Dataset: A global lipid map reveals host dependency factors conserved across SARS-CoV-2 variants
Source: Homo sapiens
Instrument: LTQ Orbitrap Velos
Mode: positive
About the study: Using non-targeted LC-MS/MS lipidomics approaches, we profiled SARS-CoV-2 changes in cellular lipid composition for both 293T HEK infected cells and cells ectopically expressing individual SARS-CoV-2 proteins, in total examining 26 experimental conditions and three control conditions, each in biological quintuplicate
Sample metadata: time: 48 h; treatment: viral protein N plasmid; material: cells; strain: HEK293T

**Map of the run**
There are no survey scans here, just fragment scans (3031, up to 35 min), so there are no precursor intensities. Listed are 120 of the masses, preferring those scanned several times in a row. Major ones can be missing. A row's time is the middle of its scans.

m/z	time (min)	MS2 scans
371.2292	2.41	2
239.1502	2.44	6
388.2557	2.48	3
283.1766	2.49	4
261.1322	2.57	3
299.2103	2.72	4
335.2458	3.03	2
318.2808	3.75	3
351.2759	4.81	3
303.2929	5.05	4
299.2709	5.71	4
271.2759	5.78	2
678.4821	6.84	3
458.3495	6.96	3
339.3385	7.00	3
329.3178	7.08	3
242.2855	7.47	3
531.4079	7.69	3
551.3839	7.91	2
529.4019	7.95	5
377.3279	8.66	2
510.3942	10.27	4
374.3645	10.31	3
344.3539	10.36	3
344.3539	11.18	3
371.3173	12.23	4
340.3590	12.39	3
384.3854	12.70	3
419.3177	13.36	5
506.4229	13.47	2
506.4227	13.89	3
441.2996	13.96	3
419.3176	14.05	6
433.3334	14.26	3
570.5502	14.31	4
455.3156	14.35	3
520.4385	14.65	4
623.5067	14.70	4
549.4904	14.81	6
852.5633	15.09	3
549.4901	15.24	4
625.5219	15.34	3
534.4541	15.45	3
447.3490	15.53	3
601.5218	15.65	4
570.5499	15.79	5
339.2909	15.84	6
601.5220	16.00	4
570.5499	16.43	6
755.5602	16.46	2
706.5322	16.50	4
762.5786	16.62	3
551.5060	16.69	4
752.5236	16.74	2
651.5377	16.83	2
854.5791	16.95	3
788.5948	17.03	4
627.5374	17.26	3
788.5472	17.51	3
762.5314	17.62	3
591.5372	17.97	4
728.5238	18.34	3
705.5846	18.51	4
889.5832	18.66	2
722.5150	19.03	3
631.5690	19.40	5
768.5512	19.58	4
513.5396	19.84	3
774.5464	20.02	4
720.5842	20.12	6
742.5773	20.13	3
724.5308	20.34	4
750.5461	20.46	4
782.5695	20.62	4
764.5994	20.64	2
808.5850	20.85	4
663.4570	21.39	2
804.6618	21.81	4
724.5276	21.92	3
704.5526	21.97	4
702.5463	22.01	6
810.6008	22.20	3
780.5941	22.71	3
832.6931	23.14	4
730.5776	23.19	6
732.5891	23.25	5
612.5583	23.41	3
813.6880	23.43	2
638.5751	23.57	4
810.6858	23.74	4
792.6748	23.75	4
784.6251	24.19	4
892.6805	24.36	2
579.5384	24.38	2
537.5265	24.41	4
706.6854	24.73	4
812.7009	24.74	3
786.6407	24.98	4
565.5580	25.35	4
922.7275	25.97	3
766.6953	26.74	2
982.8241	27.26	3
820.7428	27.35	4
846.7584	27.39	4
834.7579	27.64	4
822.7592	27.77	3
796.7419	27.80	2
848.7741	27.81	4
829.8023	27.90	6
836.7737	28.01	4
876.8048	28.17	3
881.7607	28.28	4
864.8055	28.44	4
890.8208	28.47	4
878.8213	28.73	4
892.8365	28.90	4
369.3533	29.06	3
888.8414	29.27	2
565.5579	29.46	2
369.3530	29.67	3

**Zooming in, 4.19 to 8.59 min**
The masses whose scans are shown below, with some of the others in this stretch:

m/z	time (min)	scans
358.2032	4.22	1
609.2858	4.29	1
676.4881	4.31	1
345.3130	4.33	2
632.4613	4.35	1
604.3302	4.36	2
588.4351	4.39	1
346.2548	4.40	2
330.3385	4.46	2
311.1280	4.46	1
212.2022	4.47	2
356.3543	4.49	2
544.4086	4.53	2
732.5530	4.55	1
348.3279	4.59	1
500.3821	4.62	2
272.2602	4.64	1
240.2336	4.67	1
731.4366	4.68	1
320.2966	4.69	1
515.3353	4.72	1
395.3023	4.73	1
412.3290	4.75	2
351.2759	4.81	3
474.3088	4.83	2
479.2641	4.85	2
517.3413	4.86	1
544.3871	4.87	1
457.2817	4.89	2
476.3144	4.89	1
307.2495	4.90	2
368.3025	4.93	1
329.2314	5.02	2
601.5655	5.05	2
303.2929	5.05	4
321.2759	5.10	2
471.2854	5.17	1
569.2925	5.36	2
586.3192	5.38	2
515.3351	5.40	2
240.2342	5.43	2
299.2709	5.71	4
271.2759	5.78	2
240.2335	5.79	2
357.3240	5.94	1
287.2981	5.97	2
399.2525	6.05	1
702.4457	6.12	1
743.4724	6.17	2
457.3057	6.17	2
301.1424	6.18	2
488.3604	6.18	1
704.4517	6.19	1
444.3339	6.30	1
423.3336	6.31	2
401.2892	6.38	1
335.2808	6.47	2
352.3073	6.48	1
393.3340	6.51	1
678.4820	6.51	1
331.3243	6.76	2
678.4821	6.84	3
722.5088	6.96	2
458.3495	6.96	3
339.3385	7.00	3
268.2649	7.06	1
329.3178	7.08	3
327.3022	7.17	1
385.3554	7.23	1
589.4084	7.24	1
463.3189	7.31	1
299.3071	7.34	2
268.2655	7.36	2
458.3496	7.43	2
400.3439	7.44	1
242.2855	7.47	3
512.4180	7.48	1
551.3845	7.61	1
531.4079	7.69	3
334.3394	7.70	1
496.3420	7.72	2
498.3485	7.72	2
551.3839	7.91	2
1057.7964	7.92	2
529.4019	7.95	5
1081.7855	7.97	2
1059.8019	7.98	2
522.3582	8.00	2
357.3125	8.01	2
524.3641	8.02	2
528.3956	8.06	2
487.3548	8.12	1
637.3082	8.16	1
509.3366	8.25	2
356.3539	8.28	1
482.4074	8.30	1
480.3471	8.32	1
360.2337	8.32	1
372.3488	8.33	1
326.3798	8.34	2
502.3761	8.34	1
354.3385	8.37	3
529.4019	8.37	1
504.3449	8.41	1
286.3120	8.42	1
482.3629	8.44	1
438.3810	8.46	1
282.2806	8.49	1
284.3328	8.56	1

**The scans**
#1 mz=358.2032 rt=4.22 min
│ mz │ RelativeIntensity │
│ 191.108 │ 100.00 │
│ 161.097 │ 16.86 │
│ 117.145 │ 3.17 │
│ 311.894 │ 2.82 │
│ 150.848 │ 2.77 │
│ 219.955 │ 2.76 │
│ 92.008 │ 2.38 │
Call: Tentatively Bisphenol A diglycidyl ether, CC(C)(c1ccc(OCC2CO2)cc1)c1ccc(OCC2CO2)cc1 (C21H24O4, [M+NH4]+).
Fragment ions:
  161.097: C11H13O+
  191.108: C12H15O2+
Ranked candidates for C21H24O4 [M+NH4]+:
  Bisphenol A diglycidyl ether, CC(C)(c1ccc(OCC2CO2)cc1)c1ccc(OCC2CO2)cc1, p=0.59
  other, p=0.41

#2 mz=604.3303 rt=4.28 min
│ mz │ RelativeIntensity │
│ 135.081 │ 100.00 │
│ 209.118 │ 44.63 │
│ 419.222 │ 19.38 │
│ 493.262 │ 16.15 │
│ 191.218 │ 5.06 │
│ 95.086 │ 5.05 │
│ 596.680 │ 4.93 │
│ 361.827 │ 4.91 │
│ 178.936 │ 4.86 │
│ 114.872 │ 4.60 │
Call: Likely CC(C)(c1ccc(O)cc1)c1ccc(OCC(O)COc2ccc(C(C)(C)c3ccc(OCC(O)CO)cc3)cc2)cc1 (C36H42O7, [M+NH4]+). Likely class: Benzene and substituted derivatives.
Fragment ions:
  95.086: C7H11+
  135.081: C9H11O+ (piece *C(C)(C)c1ccc(O)cc1)
  209.118: C12H17O3+ (piece *C(C)(C)c1ccc(OCC(O)CO)cc1)
  493.262: C30H37O6+
Ranked candidates for C36H42O7 [M+NH4]+:
  CC(C)(c1ccc(O)cc1)c1ccc(OCC(O)COc2ccc(C(C)(C)c3ccc(OCC(O)CO)cc3)cc2)cc1, p=0.73
  CC(C)(c1ccc(OCC(O)CO)cc1)c1ccc(Oc2ccc(C(C)(C)c3ccc(OCC(O)CO)cc3)cc2)cc1, p=0.04
  other, p=0.23

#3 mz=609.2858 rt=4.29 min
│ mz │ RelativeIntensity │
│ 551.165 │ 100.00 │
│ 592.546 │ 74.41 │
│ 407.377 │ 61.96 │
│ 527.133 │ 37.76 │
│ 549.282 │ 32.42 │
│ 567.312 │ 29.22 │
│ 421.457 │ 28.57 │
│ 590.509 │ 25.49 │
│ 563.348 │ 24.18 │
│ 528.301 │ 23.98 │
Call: Appears at about the same time as scan 2, and the two masses fit one molecule, C36H42O7, as [M+NH4]+ there and [M+Na]+ here. The ion is then C36H42NaO7+.

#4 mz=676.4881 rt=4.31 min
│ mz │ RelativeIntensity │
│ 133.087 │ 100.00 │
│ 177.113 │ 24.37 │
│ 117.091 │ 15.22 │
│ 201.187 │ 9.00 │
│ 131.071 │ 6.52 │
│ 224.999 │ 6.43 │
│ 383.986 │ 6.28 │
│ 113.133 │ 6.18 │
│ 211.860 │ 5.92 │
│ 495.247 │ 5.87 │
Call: Tentatively CCCCCCCCOCCOCCOCCOCCOCCOCCOCCOCCOCCOCCOCCOCCO (C32H66O13, [M+NH4]+). Likely class: Organooxygen compounds.
Fragment ions:
  113.133: C8H17+
  117.091: C6H13O2+
  131.071: C6H11O3+
  133.087: C6H13O3+
  177.113: C8H17O4+
  201.187: C12H25O2+
Ranked candidates for C32H66O13 [M+NH4]+:
  CCCCCCCCOCCOCCOCCOCCOCCOCCOCCOCCOCCOCCOCCOCCO, p=0.60
  other, p=0.40

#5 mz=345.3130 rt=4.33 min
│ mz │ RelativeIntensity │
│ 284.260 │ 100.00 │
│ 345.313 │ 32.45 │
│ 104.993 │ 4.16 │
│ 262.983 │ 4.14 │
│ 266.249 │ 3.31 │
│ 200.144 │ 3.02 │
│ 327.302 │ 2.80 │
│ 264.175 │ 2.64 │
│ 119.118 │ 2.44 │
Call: Tentative composition C19H41N2O3+.
Fragment ions:
  284.260: C17H34NO2+
  345.313: precursor
Ranked candidates for C19H40N2O3 [M+H]+:
  C[N+](C)([O-])CCCNC(=O)CCCCCCCCCCCCCO (in silico), p=0.13
  other, p=0.87

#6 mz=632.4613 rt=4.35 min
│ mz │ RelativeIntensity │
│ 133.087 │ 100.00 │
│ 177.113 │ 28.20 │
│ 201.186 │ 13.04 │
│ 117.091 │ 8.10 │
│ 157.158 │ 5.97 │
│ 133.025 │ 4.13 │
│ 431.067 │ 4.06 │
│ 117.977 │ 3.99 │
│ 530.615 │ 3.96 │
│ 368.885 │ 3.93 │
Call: Small ions: 133.087 C6H13O3+, 117.091 C6H13O2+.

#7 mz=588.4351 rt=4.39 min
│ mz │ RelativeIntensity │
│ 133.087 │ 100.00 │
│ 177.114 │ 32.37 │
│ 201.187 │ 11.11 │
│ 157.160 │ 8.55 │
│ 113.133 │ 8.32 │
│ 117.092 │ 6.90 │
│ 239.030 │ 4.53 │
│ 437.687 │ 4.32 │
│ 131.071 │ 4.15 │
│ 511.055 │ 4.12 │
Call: Tentatively CCCCCCCCOCCOCCOCCOCCOCCOCCOCCOCCOCCOCCO (C28H58O11, [M+NH4]+). Likely class: Organooxygen compounds.
Fragment ions:
  113.133: C8H17+
  117.092: C6H13O2+
  131.071: C6H11O3+
  133.087: C6H13O3+
  157.160: C10H21O+
  177.114: C8H17O4+
  201.187: C12H25O2+
Ranked candidates for C28H58O11 [M+NH4]+:
  CCCCCCCCOCCOCCOCCOCCOCCOCCOCCOCCOCCOCCO, p=0.59
  CCCCC(CC)COCCOCCOCCOCCOCCOCCOCCOCCOCCOCCO, p=0.05
  other, p=0.36

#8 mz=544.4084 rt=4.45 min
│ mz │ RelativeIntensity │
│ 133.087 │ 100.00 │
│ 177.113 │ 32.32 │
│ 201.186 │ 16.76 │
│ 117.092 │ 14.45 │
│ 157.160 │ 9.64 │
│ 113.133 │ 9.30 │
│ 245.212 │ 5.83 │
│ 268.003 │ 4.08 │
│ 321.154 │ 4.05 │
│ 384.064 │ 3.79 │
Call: Tentatively CCCCCCCCOCCOCCOCCOCCOCCOCCOCCOCCOCCO (C26H54O10, [M+NH4]+). Likely class: Organooxygen compounds.
Fragment ions:
  113.133: C8H17+
  117.092: C6H13O2+
  133.087: C6H13O3+
  157.160: C10H21O+
  177.113: C8H17O4+
  201.186: C12H25O2+
  245.212: C14H29O3+
Ranked candidates for C26H54O10 [M+NH4]+:
  CCCCCCCCOCCOCCOCCOCCOCCOCCOCCOCCOCCO, p=0.55
  CCCCC(CC)COCCOCCOCCOCCOCCOCCOCCOCCOCCO, p=0.06
  other, p=0.39

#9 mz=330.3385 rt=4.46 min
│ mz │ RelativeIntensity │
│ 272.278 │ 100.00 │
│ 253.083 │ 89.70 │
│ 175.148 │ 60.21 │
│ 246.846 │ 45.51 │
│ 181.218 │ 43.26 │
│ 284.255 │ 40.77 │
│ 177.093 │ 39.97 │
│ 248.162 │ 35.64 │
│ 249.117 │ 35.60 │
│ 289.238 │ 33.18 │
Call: Tentative composition C20H44NO2+. Much of the strong signal is not assigned to this ion.

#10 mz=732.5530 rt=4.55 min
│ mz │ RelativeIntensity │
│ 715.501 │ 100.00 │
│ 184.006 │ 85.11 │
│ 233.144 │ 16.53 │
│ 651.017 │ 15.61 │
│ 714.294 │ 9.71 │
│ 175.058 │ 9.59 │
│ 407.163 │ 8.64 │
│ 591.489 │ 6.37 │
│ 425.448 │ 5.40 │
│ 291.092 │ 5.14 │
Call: Tentative composition C36H78NO13+. A better scan would help confirm this. Much of the strong signal is not assigned to this ion.

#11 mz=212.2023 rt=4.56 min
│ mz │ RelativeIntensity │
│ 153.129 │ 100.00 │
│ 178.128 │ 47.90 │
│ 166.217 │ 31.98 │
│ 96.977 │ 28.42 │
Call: Tentative composition C13H26NO+. A better scan would help confirm this. Much of the strong signal is not assigned to this ion.

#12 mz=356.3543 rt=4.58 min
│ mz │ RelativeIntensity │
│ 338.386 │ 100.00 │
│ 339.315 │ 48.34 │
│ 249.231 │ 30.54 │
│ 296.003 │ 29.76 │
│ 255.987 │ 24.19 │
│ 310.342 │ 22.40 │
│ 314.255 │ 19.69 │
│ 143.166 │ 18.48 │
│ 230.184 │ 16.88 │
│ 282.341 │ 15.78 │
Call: Tentative composition C22H46NO2+. Much of the strong signal is not assigned to this ion.

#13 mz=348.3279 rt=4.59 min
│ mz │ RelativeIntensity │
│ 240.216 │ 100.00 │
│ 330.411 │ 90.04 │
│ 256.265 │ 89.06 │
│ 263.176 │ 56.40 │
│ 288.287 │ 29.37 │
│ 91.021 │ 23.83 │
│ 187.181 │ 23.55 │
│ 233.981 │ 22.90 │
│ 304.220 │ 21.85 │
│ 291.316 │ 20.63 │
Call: The ion is C23H42NO+. A better scan would help confirm this. Much of the strong signal is not assigned to this ion.

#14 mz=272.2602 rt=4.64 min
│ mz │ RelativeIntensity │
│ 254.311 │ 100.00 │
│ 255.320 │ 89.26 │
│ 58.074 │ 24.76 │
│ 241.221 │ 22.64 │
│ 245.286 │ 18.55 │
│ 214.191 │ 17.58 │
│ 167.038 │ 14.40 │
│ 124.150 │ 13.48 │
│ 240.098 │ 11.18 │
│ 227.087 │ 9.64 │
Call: The ion is C16H34NO2+. A better scan would help confirm this. Much of the strong signal is not assigned to this ion.

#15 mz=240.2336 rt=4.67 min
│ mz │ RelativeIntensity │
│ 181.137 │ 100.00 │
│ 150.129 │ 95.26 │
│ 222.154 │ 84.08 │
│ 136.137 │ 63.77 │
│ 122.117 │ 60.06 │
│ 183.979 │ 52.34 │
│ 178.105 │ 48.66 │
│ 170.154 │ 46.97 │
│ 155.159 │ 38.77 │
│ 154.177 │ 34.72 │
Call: Tentative composition C15H30NO+. A better scan would help confirm this. Much of the strong signal is not assigned to this ion.

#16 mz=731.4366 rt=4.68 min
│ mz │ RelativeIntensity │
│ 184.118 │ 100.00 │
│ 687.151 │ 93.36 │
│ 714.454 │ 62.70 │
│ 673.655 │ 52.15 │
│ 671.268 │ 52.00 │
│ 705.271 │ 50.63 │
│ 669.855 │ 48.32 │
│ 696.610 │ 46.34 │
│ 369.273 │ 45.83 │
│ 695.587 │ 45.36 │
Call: Tentative composition C36H63N2O13+. This ion alone may not settle the call. Much of the strong signal is not assigned to this ion.

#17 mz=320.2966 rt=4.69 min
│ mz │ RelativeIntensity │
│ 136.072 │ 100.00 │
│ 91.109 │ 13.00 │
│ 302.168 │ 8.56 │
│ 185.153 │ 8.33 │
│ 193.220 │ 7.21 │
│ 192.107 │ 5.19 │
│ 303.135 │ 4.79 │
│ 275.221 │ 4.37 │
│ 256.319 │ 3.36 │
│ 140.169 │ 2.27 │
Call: Tentative composition C21H38NO+. A better scan would help confirm this. Much of the strong signal is not assigned to this ion.

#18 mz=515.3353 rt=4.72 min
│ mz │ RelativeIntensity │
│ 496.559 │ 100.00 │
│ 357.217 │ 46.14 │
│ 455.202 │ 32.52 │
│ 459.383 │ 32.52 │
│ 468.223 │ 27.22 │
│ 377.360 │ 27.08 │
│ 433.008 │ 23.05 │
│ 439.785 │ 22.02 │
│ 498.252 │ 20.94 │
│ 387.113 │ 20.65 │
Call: The ion is C26H47N2O8+. This ion alone may not settle the call. Much of the strong signal is not assigned to this ion.

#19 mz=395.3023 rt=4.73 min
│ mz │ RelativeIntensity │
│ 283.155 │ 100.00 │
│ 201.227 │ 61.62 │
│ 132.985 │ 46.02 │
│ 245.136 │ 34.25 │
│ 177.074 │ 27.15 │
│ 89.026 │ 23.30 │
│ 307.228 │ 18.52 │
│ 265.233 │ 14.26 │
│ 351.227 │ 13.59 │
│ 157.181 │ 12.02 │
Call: The ion is C20H43O7+. A better scan would help confirm this. Much of the strong signal is not assigned to this ion.

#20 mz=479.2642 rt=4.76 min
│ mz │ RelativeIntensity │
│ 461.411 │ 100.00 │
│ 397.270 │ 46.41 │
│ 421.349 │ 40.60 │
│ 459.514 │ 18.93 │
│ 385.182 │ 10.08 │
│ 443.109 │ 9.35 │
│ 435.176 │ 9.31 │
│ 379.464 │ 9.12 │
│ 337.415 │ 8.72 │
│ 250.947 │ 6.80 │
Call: The ion is C24H40NaO8+. This ion alone may not settle the call. Much of the strong signal is not assigned to this ion.

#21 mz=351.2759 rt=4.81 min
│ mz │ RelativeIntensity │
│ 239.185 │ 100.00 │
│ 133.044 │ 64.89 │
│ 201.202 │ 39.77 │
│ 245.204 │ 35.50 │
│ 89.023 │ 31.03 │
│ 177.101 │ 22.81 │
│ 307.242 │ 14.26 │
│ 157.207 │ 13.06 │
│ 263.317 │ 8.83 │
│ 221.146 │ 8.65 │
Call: The ion is C18H39O6+. A better scan would help confirm this. Much of the strong signal is not assigned to this ion.

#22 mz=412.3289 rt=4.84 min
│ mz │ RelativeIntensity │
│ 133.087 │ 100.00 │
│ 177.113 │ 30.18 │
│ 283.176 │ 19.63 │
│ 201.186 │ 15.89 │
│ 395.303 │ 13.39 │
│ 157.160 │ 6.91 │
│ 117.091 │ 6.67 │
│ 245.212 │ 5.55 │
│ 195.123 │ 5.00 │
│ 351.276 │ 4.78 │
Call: Tentatively CCCCCCCCOCCOCCOCCOCCOCCOCCO (C20H42O7, [M+NH4]+). Likely class: Organooxygen compounds.
Fragment ions:
  117.091: C6H13O2+
  133.087: C6H13O3+
  157.160: C10H21O+
  177.113: C8H17O4+
  195.123: C8H19O5+
  201.186: C12H25O2+
  283.176: C12H27O7+
  351.276: C18H39O6+
  395.303: C20H43O7+
Ranked candidates for C20H42O7 [M+NH4]+:
  CCCCCCCCOCCOCCOCCOCCOCCOCCO, p=0.54
  other, p=0.46

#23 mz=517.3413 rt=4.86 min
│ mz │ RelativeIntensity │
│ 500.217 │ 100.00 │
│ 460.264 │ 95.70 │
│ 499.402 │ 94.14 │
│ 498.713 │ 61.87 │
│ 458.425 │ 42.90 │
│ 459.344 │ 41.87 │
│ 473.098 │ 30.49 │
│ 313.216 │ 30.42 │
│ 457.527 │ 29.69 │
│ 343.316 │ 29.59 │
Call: Tentative composition C28H45N4O5+. A better scan would help confirm this. Much of the strong signal is not assigned to this ion.

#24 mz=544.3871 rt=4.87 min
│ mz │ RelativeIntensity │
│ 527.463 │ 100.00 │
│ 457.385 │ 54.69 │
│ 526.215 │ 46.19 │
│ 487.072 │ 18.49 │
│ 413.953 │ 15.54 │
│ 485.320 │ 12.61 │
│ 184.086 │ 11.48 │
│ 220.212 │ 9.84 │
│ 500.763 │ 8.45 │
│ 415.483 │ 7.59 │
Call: Tentative composition C29H54NO8+. A better scan would help confirm this. Much of the strong signal is not assigned to this ion.

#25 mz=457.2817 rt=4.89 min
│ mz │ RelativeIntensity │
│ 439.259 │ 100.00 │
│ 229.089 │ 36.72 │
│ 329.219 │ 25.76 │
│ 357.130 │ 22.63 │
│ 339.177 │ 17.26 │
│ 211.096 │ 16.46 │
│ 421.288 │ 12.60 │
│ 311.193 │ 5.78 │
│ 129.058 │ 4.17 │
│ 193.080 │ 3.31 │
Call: Tentative composition C24H41O8+. A better scan would help confirm this. Much of the strong signal is not assigned to this ion.

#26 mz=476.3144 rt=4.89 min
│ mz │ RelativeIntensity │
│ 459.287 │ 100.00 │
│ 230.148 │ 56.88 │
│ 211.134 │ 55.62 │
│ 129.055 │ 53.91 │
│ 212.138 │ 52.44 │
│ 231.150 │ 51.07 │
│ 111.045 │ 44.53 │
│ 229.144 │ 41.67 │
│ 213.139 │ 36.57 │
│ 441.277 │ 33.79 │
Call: Tentative composition C24H44NO8+. What was isolated is the M+2 isotope of that ion.

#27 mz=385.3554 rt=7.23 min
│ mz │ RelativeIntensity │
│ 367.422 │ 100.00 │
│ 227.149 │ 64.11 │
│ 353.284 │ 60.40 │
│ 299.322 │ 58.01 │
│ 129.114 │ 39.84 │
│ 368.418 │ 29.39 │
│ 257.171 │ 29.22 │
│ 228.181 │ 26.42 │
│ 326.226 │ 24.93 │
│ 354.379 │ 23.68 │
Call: Small ions: 129.114 C5H13N4+.

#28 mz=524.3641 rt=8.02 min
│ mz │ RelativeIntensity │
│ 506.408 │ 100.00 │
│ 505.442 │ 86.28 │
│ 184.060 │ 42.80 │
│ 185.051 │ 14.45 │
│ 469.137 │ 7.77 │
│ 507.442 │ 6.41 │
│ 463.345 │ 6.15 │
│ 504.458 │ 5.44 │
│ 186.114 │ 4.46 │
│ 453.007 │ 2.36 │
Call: Tentative composition C26H53NO7P+. What was isolated is the M+2 isotope of that ion.

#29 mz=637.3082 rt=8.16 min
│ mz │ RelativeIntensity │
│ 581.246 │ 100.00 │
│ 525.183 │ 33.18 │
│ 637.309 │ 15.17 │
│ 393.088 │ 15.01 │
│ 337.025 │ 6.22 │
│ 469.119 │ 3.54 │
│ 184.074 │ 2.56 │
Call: Losses from the precursor: C4H8 to 581.246. Tentative formulas, best first: C27H50NaO15+ 0.29; C28H46N4NaO11+ 0.10.

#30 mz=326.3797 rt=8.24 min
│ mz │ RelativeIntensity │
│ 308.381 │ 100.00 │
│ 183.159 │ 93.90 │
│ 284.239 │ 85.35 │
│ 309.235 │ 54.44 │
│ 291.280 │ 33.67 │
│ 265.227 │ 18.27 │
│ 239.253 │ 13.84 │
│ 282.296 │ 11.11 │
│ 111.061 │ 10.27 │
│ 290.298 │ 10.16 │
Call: Tentative composition C22H48N+. Much of the strong signal is not assigned to this ion.

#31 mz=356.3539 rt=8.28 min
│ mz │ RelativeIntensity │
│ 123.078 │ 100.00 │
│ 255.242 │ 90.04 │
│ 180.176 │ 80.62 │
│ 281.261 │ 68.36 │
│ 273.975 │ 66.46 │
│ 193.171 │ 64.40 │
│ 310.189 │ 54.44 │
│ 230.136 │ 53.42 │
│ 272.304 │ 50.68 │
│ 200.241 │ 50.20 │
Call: Tentative composition C22H46NO2+. Much of the strong signal is not assigned to this ion.

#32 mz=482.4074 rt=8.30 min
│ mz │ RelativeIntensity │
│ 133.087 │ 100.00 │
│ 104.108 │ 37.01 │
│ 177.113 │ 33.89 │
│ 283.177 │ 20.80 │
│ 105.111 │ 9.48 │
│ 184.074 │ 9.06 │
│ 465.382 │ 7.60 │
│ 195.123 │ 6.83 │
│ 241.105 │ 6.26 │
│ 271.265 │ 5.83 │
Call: The ion is C25H56NO7+. A better scan would help confirm this.
Fragment ions:
  195.123: C8H19O5+
  283.177: C12H27O7+
  465.382: C25H53O7+

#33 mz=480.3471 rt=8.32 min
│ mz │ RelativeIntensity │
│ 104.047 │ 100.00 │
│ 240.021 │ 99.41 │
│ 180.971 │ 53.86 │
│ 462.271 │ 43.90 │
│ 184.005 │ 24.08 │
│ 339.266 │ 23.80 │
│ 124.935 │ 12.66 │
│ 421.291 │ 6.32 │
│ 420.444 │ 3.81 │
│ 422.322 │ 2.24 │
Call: Tentative composition C24H51NO6P+. A better scan would help confirm this.

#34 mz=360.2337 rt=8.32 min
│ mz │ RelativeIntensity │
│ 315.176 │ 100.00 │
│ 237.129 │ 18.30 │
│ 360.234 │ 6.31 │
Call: Tentative composition C25H30NO+.
Fragment ions:
  237.129: C17H17O+
  315.176: C23H23O+
  360.234: precursor

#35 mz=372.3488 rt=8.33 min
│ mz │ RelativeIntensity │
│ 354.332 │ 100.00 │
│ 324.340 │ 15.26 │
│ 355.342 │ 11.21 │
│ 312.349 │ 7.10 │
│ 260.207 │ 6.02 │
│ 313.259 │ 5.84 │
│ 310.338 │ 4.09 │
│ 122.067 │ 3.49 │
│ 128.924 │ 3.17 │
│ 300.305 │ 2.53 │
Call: Tentative composition C22H46NO3+. Much of the strong signal is not assigned to this ion.

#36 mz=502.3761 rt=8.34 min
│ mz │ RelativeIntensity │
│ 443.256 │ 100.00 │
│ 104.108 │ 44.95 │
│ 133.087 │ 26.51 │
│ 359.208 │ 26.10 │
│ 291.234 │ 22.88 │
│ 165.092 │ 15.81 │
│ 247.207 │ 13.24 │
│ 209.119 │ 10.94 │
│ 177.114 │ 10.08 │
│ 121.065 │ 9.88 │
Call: The ion is C27H52NO7+.
Fragment ions:
  121.065: C8H9O+
  165.092: C10H13O2+
  209.119: C12H17O3+
  247.207: C17H27O+
  359.208: C18H31O7+

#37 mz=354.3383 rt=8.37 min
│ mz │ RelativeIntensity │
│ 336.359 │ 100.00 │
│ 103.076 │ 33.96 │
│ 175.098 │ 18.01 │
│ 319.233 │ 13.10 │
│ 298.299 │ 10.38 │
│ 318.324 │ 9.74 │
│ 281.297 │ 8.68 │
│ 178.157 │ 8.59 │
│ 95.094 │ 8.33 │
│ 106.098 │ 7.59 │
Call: Tentative composition C22H44NO2+. Much of the strong signal is not assigned to this ion.

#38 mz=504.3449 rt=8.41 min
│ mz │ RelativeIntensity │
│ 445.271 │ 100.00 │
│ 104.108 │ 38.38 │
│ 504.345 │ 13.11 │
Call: Tentatively the lipid LPC O-16:0 (C24H52NO6P, [M+Na]+).
Fragment ions:
  104.108: C5H14NO+
  445.271: C21H43NaO6P+
  504.345: precursor

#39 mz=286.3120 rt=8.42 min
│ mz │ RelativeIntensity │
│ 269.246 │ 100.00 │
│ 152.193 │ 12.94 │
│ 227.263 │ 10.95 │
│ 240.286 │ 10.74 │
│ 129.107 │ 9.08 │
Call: Tentative composition C18H40NO+. May be an in-source fragment. Much of the strong signal is not assigned to this ion.

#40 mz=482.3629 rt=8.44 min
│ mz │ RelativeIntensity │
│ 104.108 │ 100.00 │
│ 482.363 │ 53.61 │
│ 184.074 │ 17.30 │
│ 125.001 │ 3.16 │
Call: Appears at about the same time as scan 38, and the two masses fit one molecule, C24H52NO6P, as [M+Na]+ there and [M+H]+ here. Likely the lipid LPC O-16:0 (C24H52NO6P, [M+H]+).
Fragment ions:
  104.108: C5H14NO+
  184.074: C5H15NO4P+
  482.363: precursor

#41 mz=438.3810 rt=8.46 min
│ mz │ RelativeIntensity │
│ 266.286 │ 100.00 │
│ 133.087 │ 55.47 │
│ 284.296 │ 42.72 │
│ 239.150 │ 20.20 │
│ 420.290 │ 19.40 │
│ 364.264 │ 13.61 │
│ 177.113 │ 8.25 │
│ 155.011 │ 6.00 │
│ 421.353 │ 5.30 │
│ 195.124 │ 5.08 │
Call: Tentative composition C23H52NO6+. A better scan would help confirm this. Much of the strong signal is not assigned to this ion.

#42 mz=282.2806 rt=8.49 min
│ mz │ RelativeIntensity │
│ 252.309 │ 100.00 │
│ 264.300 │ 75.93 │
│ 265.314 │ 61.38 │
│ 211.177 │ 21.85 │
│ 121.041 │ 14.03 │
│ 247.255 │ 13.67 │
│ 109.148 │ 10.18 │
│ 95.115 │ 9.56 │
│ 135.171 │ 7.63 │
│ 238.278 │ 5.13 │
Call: Tentative composition C18H36NO+. Much of the strong signal is not assigned to this ion.

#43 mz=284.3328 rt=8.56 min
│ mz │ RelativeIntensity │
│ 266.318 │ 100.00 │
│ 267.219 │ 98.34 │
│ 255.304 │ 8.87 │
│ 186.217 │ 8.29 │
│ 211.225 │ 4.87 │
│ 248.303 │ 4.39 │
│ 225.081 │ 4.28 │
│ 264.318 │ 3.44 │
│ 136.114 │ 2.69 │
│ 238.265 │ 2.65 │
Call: Tentative composition C19H42N+. A better scan would help confirm this.

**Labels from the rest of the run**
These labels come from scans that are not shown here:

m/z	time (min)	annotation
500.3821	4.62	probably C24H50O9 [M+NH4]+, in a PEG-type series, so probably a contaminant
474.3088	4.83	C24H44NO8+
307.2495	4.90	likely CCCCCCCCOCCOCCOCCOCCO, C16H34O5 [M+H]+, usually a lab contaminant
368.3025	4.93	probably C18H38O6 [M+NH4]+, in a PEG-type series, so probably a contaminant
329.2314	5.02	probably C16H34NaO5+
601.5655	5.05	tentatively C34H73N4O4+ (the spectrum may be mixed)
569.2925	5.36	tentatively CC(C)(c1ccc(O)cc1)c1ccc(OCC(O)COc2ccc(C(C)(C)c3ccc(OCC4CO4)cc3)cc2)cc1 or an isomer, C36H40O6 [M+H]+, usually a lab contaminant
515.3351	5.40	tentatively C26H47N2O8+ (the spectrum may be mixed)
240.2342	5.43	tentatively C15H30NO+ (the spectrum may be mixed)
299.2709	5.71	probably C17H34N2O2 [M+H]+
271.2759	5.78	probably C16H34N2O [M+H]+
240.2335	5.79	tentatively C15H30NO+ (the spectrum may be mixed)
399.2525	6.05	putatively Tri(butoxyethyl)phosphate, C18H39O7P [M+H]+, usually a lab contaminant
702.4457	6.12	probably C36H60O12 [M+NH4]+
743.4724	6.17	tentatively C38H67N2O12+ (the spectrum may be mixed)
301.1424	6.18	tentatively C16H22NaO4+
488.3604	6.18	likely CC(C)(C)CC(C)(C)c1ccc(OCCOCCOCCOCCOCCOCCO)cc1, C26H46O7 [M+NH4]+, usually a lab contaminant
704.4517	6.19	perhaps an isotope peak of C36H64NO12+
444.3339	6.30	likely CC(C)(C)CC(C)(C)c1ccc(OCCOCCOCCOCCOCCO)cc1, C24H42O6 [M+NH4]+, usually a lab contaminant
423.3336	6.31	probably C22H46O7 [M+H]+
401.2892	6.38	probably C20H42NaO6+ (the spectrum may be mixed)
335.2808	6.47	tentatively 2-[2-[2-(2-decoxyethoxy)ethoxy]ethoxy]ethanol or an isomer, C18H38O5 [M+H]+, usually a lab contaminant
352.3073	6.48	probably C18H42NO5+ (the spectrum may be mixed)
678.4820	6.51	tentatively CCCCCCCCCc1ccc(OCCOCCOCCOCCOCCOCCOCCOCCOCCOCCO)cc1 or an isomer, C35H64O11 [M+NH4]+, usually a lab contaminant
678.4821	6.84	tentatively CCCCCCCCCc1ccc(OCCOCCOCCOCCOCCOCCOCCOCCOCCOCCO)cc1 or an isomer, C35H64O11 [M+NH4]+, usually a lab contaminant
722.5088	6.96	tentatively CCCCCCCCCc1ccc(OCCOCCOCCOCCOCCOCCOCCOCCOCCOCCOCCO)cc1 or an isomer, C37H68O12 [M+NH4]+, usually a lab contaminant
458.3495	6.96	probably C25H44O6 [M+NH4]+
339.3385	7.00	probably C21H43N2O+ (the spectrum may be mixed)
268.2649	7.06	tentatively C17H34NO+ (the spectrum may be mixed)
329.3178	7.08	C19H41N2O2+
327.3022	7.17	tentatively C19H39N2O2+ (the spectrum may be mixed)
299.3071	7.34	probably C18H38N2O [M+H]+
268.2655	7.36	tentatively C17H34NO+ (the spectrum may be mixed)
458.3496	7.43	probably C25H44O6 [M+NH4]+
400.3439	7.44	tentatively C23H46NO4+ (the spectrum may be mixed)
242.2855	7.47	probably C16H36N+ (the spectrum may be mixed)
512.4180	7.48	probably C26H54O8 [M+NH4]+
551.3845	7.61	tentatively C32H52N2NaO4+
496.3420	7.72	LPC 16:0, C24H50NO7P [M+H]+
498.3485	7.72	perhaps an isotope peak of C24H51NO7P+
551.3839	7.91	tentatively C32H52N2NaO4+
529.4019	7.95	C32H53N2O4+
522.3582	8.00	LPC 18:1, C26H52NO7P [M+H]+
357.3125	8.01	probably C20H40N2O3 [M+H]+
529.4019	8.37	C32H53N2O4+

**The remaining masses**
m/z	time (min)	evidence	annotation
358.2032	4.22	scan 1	tentatively Bisphenol A diglycidyl ether, C21H24O4 [M+NH4]+, usually a lab contaminant
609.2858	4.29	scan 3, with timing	probably [M+Na]+ of the molecule that gives 604.3302 (C36H42O7), usually a lab contaminant
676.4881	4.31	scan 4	tentatively CCCCCCCCOCCOCCOCCOCCOCCOCCOCCOCCOCCOCCOCCOCCO, C32H66O13 [M+NH4]+, usually a lab contaminant
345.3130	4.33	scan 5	tentatively C19H41N2O3+
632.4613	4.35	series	likely a PEG-type polymer or detergent, one of a series with steps of C2H4O
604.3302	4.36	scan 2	likely CC(C)(c1ccc(O)cc1)c1ccc(OCC(O)COc2ccc(C(C)(C)c3ccc(OCC(O)CO)cc3)cc2)cc1, C36H42O7 [M+NH4]+, usually a lab contaminant
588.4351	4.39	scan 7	tentatively CCCCCCCCOCCOCCOCCOCCOCCOCCOCCOCCOCCOCCO, C28H58O11 [M+NH4]+, usually a lab contaminant
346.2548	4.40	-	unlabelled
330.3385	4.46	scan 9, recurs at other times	tentatively C20H44NO2+ (the spectrum may be mixed) (perhaps background, or a peak's tail)
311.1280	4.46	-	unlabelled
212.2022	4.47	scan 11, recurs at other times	tentatively C13H26NO+ (the spectrum may be mixed) (perhaps background, or a peak's tail)
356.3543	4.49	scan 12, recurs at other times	tentatively C22H46NO2+ (the spectrum may be mixed) (perhaps background, or a peak's tail)
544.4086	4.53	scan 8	tentatively CCCCCCCCOCCOCCOCCOCCOCCOCCOCCOCCOCCO, C26H54O10 [M+NH4]+, usually a lab contaminant
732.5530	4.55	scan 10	tentatively C36H78NO13+ (the spectrum may be mixed)
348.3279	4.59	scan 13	probably C23H42NO+ (the spectrum may be mixed)
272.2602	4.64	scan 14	probably C16H34NO2+ (the spectrum may be mixed)
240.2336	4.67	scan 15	tentatively C15H30NO+ (the spectrum may be mixed)
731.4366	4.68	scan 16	tentatively C36H63N2O13+ (the spectrum may be mixed)
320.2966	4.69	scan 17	tentatively C21H38NO+ (the spectrum may be mixed)
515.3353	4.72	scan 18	probably C26H47N2O8+ (the spectrum may be mixed)
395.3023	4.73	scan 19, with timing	probably [M+H]+ of the molecule that gives 412.3290 (tentatively CCCCCCCCOCCOCCOCCOCCOCCOCCO), usually a lab contaminant
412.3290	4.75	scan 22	tentatively CCCCCCCCOCCOCCOCCOCCOCCOCCO, C20H42O7 [M+NH4]+, usually a lab contaminant
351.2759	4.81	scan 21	probably C18H39O6+ (the spectrum may be mixed)
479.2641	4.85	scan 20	probably C24H40NaO8+ (the spectrum may be mixed)
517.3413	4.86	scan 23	tentatively C28H45N4O5+ (the spectrum may be mixed)
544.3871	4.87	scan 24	tentatively C29H54NO8+ (the spectrum may be mixed)
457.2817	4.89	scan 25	tentatively C24H41O8+ (the spectrum may be mixed)
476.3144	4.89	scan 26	perhaps an isotope peak of C24H44NO8+
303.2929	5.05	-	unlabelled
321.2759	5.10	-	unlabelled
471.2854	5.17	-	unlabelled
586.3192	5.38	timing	probably [M+NH4]+ of the molecule that gives 569.2925 (C36H40O6), usually a lab contaminant
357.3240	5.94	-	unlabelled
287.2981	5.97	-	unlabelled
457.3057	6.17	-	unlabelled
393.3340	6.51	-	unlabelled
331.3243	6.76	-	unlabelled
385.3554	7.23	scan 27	unlabelled
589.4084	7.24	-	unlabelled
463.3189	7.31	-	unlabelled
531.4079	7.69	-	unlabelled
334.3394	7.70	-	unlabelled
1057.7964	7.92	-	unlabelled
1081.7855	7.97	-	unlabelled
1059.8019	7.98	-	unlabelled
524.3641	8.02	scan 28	perhaps an isotope peak of C26H53NO7P+
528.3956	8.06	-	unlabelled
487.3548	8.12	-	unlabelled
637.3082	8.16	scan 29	unlabelled
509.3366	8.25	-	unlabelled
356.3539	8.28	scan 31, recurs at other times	tentatively C22H46NO2+ (the spectrum may be mixed) (perhaps background, or a peak's tail)
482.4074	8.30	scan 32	probably C25H56NO7+
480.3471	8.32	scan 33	tentatively C24H51NO6P+
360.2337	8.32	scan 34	tentatively C25H30NO+
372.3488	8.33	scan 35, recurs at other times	tentatively C22H46NO3+ (the spectrum may be mixed) (perhaps background, or a peak's tail)
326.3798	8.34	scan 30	tentatively C22H48N+ (the spectrum may be mixed)
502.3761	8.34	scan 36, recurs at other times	C27H52NO7+ (perhaps background, or a peak's tail)
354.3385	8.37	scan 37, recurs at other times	tentatively C22H44NO2+ (the spectrum may be mixed) (perhaps background, or a peak's tail)
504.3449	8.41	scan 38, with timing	probably [M+Na]+ of the molecule that gives 482.3629 (likely LPC O-16:0)
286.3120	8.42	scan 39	tentatively C18H40NO+ (the spectrum may be mixed)
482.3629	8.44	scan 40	likely LPC O-16:0, C24H52NO6P [M+H]+
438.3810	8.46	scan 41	tentatively C23H52NO6+ (the spectrum may be mixed)
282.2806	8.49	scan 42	tentatively C18H36NO+ (the spectrum may be mixed)
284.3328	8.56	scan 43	tentatively C19H42N+

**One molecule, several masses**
- At 4.36 min, 2 masses probably come from one molecule, likely CC(C)(c1ccc(O)cc1)c1ccc(OCC(O)COc2ccc(C(C)(C)c3ccc(OCC(O)CO)cc3)cc2)cc1 (C36H42O7), usually a lab contaminant: 604.3302 [M+NH4]+ and 609.2858 [M+Na]+.
- At 4.75 min, 2 masses probably come from one molecule, tentatively CCCCCCCCOCCOCCOCCOCCOCCOCCO (C20H42O7), usually a lab contaminant: 412.3290 [M+NH4]+ and 395.3023 [M+H]+.
- At 5.36 min, 2 masses probably come from one molecule, tentatively CC(C)(c1ccc(O)cc1)c1ccc(OCC(O)COc2ccc(C(C)(C)c3ccc(OCC4CO4)cc3)cc2)cc1 or an isomer (C36H40O6), usually a lab contaminant: 569.2925 [M+H]+ and 586.3192 [M+NH4]+.
- At 8.44 min, 2 masses probably come from one molecule, likely LPC O-16:0 (C24H52NO6P): 482.3629 [M+H]+ and 504.3449 [M+Na]+.